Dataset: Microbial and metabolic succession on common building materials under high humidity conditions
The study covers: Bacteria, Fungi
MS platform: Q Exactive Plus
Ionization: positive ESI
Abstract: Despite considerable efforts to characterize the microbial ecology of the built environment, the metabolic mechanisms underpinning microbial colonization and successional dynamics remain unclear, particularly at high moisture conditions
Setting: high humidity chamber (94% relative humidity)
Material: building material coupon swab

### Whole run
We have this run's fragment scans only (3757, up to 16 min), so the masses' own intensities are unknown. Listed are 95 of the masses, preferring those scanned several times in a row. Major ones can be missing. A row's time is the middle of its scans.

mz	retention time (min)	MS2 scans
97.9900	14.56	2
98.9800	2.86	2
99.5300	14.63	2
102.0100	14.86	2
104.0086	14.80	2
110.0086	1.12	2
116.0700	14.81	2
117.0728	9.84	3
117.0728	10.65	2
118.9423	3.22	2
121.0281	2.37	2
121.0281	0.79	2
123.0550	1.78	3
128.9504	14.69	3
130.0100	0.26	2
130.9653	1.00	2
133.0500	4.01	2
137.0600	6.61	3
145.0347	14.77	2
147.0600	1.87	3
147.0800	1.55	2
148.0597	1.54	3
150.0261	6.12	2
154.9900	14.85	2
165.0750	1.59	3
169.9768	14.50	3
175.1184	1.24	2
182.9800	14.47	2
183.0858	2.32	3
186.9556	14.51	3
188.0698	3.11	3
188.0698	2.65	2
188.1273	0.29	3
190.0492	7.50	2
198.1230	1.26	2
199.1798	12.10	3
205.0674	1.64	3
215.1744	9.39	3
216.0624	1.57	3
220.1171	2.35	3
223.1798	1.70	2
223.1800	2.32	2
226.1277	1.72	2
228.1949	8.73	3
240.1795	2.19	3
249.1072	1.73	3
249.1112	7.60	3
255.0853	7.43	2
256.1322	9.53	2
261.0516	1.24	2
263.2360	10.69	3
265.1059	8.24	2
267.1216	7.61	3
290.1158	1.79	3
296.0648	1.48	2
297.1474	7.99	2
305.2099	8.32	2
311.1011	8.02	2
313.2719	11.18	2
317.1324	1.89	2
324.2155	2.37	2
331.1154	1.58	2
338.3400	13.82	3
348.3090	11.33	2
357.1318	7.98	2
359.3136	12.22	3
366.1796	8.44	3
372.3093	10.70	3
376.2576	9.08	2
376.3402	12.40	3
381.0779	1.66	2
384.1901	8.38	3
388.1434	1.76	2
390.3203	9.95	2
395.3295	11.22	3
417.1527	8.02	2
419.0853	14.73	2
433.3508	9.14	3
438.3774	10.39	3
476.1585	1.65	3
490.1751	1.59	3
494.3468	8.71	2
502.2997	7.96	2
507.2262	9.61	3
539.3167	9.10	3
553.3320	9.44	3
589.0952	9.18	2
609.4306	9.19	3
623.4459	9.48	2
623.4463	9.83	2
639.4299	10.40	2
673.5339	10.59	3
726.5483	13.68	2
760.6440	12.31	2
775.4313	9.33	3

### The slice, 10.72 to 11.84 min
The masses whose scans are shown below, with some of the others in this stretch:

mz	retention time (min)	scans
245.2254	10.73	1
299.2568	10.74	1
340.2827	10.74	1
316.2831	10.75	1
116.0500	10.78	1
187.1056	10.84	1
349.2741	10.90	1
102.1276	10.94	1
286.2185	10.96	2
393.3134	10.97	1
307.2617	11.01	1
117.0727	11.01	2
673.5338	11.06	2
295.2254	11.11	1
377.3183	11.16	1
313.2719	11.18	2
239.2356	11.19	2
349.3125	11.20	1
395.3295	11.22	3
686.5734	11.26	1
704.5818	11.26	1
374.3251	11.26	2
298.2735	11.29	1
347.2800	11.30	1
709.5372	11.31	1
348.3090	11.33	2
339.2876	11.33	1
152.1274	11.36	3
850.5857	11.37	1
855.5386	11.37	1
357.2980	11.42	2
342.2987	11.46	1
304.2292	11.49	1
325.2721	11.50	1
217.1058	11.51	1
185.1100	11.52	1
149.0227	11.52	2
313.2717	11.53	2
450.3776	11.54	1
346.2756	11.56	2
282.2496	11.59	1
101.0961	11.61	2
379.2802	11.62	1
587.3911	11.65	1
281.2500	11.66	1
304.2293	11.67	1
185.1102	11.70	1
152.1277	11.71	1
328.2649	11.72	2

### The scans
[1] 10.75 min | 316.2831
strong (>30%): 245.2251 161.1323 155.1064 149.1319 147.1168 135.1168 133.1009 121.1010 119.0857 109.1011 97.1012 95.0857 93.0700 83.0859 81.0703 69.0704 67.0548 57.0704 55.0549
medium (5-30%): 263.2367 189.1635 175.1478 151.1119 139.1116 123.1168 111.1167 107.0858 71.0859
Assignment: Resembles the [M+NH4]+ spectrum of MG 18:2 (m/z 372.3108); the precursor differs by -C3H4O. Likely C18H34O3, observed as [M+NH4]+. The formula is firmer than the structure.
Annotated peaks: 55.0549 C4H7+ | 71.0859 C5H11+ | 81.0703 C6H9+ | 83.0859 C6H11+ | 93.0700 C7H9+ | 95.0857 C7H11+ | 97.1012 C7H13+ | 107.0858 C8H11+ | 109.1011 C8H13+ | 111.1167 C8H15+ | 119.0857 C9H11+ | 121.1010 C9H13+ | 123.1168 C9H15+ | 133.1009 C10H13+ | 135.1168 C10H15+ | 139.1116 C9H15O+ | 147.1168 C11H15+ | 149.1319 C11H17+ | 151.1119 C10H15O+ | 161.1323 C12H17+ | 245.2251 C18H29+ | 263.2367 C18H31O+ (loss of 2 H2O + NH3)

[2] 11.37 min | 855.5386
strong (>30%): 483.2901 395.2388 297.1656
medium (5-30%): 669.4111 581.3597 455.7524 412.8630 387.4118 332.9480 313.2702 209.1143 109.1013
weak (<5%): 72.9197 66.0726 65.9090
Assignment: Ion C44H80NaO14+, likely [M+Na]+ of C44H80O14; structure open. This ion alone may not settle the call. Confidence 0.81.
Annotated peaks: 109.1013 C8H13+ | 209.1143 C10H18NaO3+ | 297.1656 C14H26NaO5+ | 395.2388 C20H36NaO6+ | 483.2901 C24H44NaO8+

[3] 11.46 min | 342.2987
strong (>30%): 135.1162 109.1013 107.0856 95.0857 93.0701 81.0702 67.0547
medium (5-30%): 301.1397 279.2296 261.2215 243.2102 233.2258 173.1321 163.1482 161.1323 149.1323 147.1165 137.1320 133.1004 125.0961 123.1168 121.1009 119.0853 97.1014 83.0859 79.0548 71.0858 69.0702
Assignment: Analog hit: MG 18:2 | [M+NH4]+ | delta -30.0106 | -CH2O. Ion C20H40NO3+, neutral C20H36O3. The scaffold is a hypothesis.
Annotated peaks: 67.0547 C5H7+ | 69.0702 C5H9+ | 71.0858 C5H11+ | 79.0548 C6H7+ | 81.0702 C6H9+ | 83.0859 C6H11+ | 93.0701 C7H9+ | 95.0857 C7H11+ | 97.1014 C7H13+ | 107.0856 C8H11+ | 109.1013 C8H13+ | 119.0853 C9H11+ | 121.1009 C9H13+ | 123.1168 C9H15+ | 133.1004 C10H13+ | 135.1162 C10H15+ | 137.1320 C10H17+ | 147.1165 C11H15+ | 149.1323 C11H17+ | 161.1323 C12H17+ | 163.1482 C12H19+ | 233.2258 C17H29+

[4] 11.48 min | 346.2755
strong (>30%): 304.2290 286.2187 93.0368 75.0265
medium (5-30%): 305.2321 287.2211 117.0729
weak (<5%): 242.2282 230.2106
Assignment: Precursor loses C3H6 to 304.2290. Tentative formulas, best first: C19H40NO2S+ 0.19. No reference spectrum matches.

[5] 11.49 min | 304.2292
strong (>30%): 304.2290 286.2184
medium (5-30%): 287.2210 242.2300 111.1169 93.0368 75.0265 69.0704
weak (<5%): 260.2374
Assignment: Precursor loses H2O to 286.2184. Tentative formulas, best first: C16H34NO2S+ 0.59. If right, neutral C16H33NO2S, [M+H]+. Under C16H34NO2S+: assigned ions: 286.2184 C16H32NOS+, 111.1169 C8H15+, 93.0368 C3H9OS+, 75.0265 C3H7S+, 69.0704 C5H9+. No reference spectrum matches.

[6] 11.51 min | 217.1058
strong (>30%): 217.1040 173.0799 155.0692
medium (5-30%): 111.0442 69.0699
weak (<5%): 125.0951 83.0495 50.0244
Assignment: Low-mass fragments fit 111.0442 C6H7O2+, 83.0495 C5H7O+, 69.0699 C5H9+. Formula: undetermined. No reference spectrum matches.

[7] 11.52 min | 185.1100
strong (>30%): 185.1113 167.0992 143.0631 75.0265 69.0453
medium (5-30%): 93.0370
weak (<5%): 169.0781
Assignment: Precursor loses H2O to 167.0992, C3H6 to 143.0631. Low-mass fragments fit 69.0453 C3H5N2+. Formula: undetermined. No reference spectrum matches.

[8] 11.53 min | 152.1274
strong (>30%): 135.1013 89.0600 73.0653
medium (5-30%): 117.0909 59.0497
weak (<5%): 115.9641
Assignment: Likely 2-(2-Ethoxyethoxy)ethanol, CCOCCOCCO (C6H14O3, [M+NH4]+). Confidence 0.81. Class: Organooxygen compounds.
Annotated peaks: 59.0497 C3H7O+ | 73.0653 C4H9O+ (piece *CCOCC) | 89.0600 C4H9O2+ | 117.0909 C6H13O2+ (loss of H2O + NH3) | 135.1013 C6H15O3+ (loss of NH3)
Candidates for C6H14O3 [M+NH4]+, with the chance of each: 2-(2-Ethoxyethoxy)ethanol, CCOCCOCCO 0.81 | other 0.19

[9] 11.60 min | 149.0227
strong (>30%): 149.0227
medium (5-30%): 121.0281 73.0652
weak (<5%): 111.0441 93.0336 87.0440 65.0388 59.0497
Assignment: Composition C8H5O3+; not identified further.

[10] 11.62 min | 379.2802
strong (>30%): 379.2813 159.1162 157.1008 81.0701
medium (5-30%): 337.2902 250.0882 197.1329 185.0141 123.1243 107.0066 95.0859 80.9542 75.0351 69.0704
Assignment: Low-mass fragments fit 159.1162 C12H15+, 157.1008 C12H13+, 95.0859 C7H11+, 81.0701 C6H9+, 69.0704 C5H9+. Tentative formulas, best first: C21H40NaO4+ 0.12. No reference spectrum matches.

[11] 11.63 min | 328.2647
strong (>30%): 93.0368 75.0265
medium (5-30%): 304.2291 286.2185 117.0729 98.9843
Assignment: Precursor loses C3H6 to 286.2185. Tentative formulas, best first: C19H38NOS+ 0.31. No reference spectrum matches.

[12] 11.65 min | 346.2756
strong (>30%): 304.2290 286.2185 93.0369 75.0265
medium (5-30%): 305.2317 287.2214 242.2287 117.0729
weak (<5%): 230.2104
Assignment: Precursor loses C3H6 to 304.2290. Tentative formulas, best first: C19H40NO2S+ 0.23. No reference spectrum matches.

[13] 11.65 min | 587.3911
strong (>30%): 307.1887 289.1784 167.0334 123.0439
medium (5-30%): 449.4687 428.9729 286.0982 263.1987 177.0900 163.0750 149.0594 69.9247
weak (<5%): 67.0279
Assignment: [M+H]+ of C35H54O7; a weak lead is Integracin B, CCCC(O)CCCCCCCc1cc(O)cc(O)c1C(=O)OC(CCC)CCCCCCCc1cc(O)cc(O)c1 or something close to it. Confidence 0.57. Class: Benzene and substituted derivatives.
Annotated peaks: 123.0439 C7H7O2+ | 149.0594 C9H9O2+ | 163.0750 C10H11O2+ | 167.0334 C8H7O4+ | 177.0900 C11H13O2+ | 263.1987 C17H27O2+ | 289.1784 C18H25O3+ | 307.1887 C18H27O4+

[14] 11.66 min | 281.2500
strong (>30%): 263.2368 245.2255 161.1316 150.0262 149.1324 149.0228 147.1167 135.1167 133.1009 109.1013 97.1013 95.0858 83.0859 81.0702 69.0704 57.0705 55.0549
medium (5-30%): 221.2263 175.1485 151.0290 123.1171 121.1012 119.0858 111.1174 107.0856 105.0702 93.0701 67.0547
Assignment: Low-mass fragments fit 111.1174 C8H15+, 81.0702 C6H9+, 69.0704 C5H9+, 67.0547 C5H7+, 57.0705 C4H9+, 55.0549 C4H7+. Formula: undetermined. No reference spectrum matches.

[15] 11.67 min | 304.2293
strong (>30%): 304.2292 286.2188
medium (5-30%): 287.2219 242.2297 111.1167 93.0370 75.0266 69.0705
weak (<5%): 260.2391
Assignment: Precursor loses H2O to 286.2188. Tentative formulas, best first: C16H34NO2S+ 0.59. If right, neutral C16H33NO2S, [M+H]+. Under C16H34NO2S+: fragments: 286.2188 C16H32NOS+, 260.2391 C15H34NS+, 111.1167 C8H15+, 93.0370 C3H9OS+, 75.0266 C3H7S+, 69.0705 C5H9+. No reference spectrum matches.

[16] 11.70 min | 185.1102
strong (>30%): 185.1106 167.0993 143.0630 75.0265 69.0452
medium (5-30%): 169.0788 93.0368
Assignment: Precursor loses H2O to 167.0993, C3H6 to 143.0630. Low-mass fragments fit 69.0452 C3H5N2+. Formula: undetermined. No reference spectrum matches.

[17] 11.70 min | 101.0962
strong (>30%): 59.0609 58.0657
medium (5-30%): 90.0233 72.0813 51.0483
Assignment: Tentative composition C6H13O+. May be an in-source fragment. Some main peaks are unassigned, so the spectrum may be mixed.

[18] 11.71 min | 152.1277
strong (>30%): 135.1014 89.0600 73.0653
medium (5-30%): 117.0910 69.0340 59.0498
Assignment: Likely 2-(2-Ethoxyethoxy)ethanol, CCOCCOCCO (C6H14O3, [M+NH4]+). Confidence 0.81. Class: Organooxygen compounds.
Annotated peaks: 59.0498 C3H7O+ | 69.0340 C4H5O+ | 73.0653 C4H9O+ (piece *CCOCC) | 89.0600 C4H9O2+ | 117.0910 C6H13O2+ (loss of H2O + NH3) | 135.1014 C6H15O3+ (loss of NH3)
Candidates for C6H14O3 [M+NH4]+, with the chance of each: 2-(2-Ethoxyethoxy)ethanol, CCOCCOCCO 0.81 | other 0.19

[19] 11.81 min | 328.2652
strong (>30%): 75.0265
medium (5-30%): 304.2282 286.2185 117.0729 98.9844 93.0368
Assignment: Tentative formulas, best first: C19H38NOS+ 0.44. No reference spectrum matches.

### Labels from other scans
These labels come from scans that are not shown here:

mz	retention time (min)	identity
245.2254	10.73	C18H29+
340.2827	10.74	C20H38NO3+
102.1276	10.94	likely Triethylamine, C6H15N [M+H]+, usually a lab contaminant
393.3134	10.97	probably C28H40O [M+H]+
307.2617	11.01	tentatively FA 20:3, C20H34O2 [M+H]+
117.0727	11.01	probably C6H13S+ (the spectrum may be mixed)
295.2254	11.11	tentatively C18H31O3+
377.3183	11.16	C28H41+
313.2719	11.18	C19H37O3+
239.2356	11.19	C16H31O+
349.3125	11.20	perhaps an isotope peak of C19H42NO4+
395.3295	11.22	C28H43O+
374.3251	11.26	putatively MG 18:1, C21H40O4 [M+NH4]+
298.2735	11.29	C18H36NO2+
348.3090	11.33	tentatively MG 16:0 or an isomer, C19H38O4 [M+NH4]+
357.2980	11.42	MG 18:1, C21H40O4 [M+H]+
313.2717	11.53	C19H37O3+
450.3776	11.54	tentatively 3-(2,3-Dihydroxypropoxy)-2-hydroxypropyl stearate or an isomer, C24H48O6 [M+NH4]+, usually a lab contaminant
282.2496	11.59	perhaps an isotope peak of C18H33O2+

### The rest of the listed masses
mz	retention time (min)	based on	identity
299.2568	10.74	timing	probably [M+H]+ of the molecule that gives 316.2831 (C18H34O3)
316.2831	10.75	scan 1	probably C18H34O3 [M+NH4]+
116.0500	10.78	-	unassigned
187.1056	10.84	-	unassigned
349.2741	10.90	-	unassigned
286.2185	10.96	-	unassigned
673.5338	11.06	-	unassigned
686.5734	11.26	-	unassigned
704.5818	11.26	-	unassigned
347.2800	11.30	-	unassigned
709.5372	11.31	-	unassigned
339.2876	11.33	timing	probably [M+H-H2O]+ of the molecule that gives 374.3251 (putatively MG 18:1)
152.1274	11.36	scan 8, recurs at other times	likely 2-(2-Ethoxyethoxy)ethanol, C6H14O3 [M+NH4]+, usually a lab contaminant (perhaps background, or a peak's tail)
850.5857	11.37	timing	probably [M+NH4]+ of the molecule that gives 855.5386 (C44H80O14)
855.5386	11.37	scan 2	probably C44H80O14 [M+Na]+
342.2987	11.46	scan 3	probably C20H36O3 [M+NH4]+
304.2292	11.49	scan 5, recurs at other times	unassigned (perhaps background, or a peak's tail)
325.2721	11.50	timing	probably [M+H]+ of the molecule that gives 342.2987 (C20H36O3)
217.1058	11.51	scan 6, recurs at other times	unassigned (perhaps background, or a peak's tail)
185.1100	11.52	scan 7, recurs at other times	unassigned (perhaps background, or a peak's tail)
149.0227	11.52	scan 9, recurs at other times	probably C8H5O3+ (perhaps background, or a peak's tail)
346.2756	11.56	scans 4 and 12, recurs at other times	unassigned (perhaps background, or a peak's tail)
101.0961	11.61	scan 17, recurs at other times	tentatively C6H13O+ (the spectrum may be mixed) (perhaps background, or a peak's tail)
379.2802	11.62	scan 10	unassigned
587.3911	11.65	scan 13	tentatively Integracin B or an isomer, C35H54O7 [M+H]+
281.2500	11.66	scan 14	unassigned
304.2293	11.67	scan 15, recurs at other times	unassigned (perhaps background, or a peak's tail)
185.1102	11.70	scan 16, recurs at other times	unassigned (perhaps background, or a peak's tail)
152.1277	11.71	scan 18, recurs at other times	likely 2-(2-Ethoxyethoxy)ethanol, C6H14O3 [M+NH4]+, usually a lab contaminant (perhaps background, or a peak's tail)
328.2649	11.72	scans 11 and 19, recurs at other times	unassigned (perhaps background, or a peak's tail)

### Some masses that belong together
- At 10.75 min, 2 masses probably come from one molecule, C18H34O3: 316.2831 [M+NH4]+ and 299.2568 [M+H]+.
- At 11.26 min, 2 masses probably come from one molecule, putatively MG 18:1 (C21H40O4): 374.3251 [M+NH4]+ and 339.2876 [M+H-H2O]+.
- At 11.37 min, 2 masses probably come from one molecule, C44H80O14: 855.5386 [M+Na]+ and 850.5857 [M+NH4]+.
- At 11.46 min, 2 masses probably come from one molecule, C20H36O3: 342.2987 [M+NH4]+ and 325.2721 [M+H]+.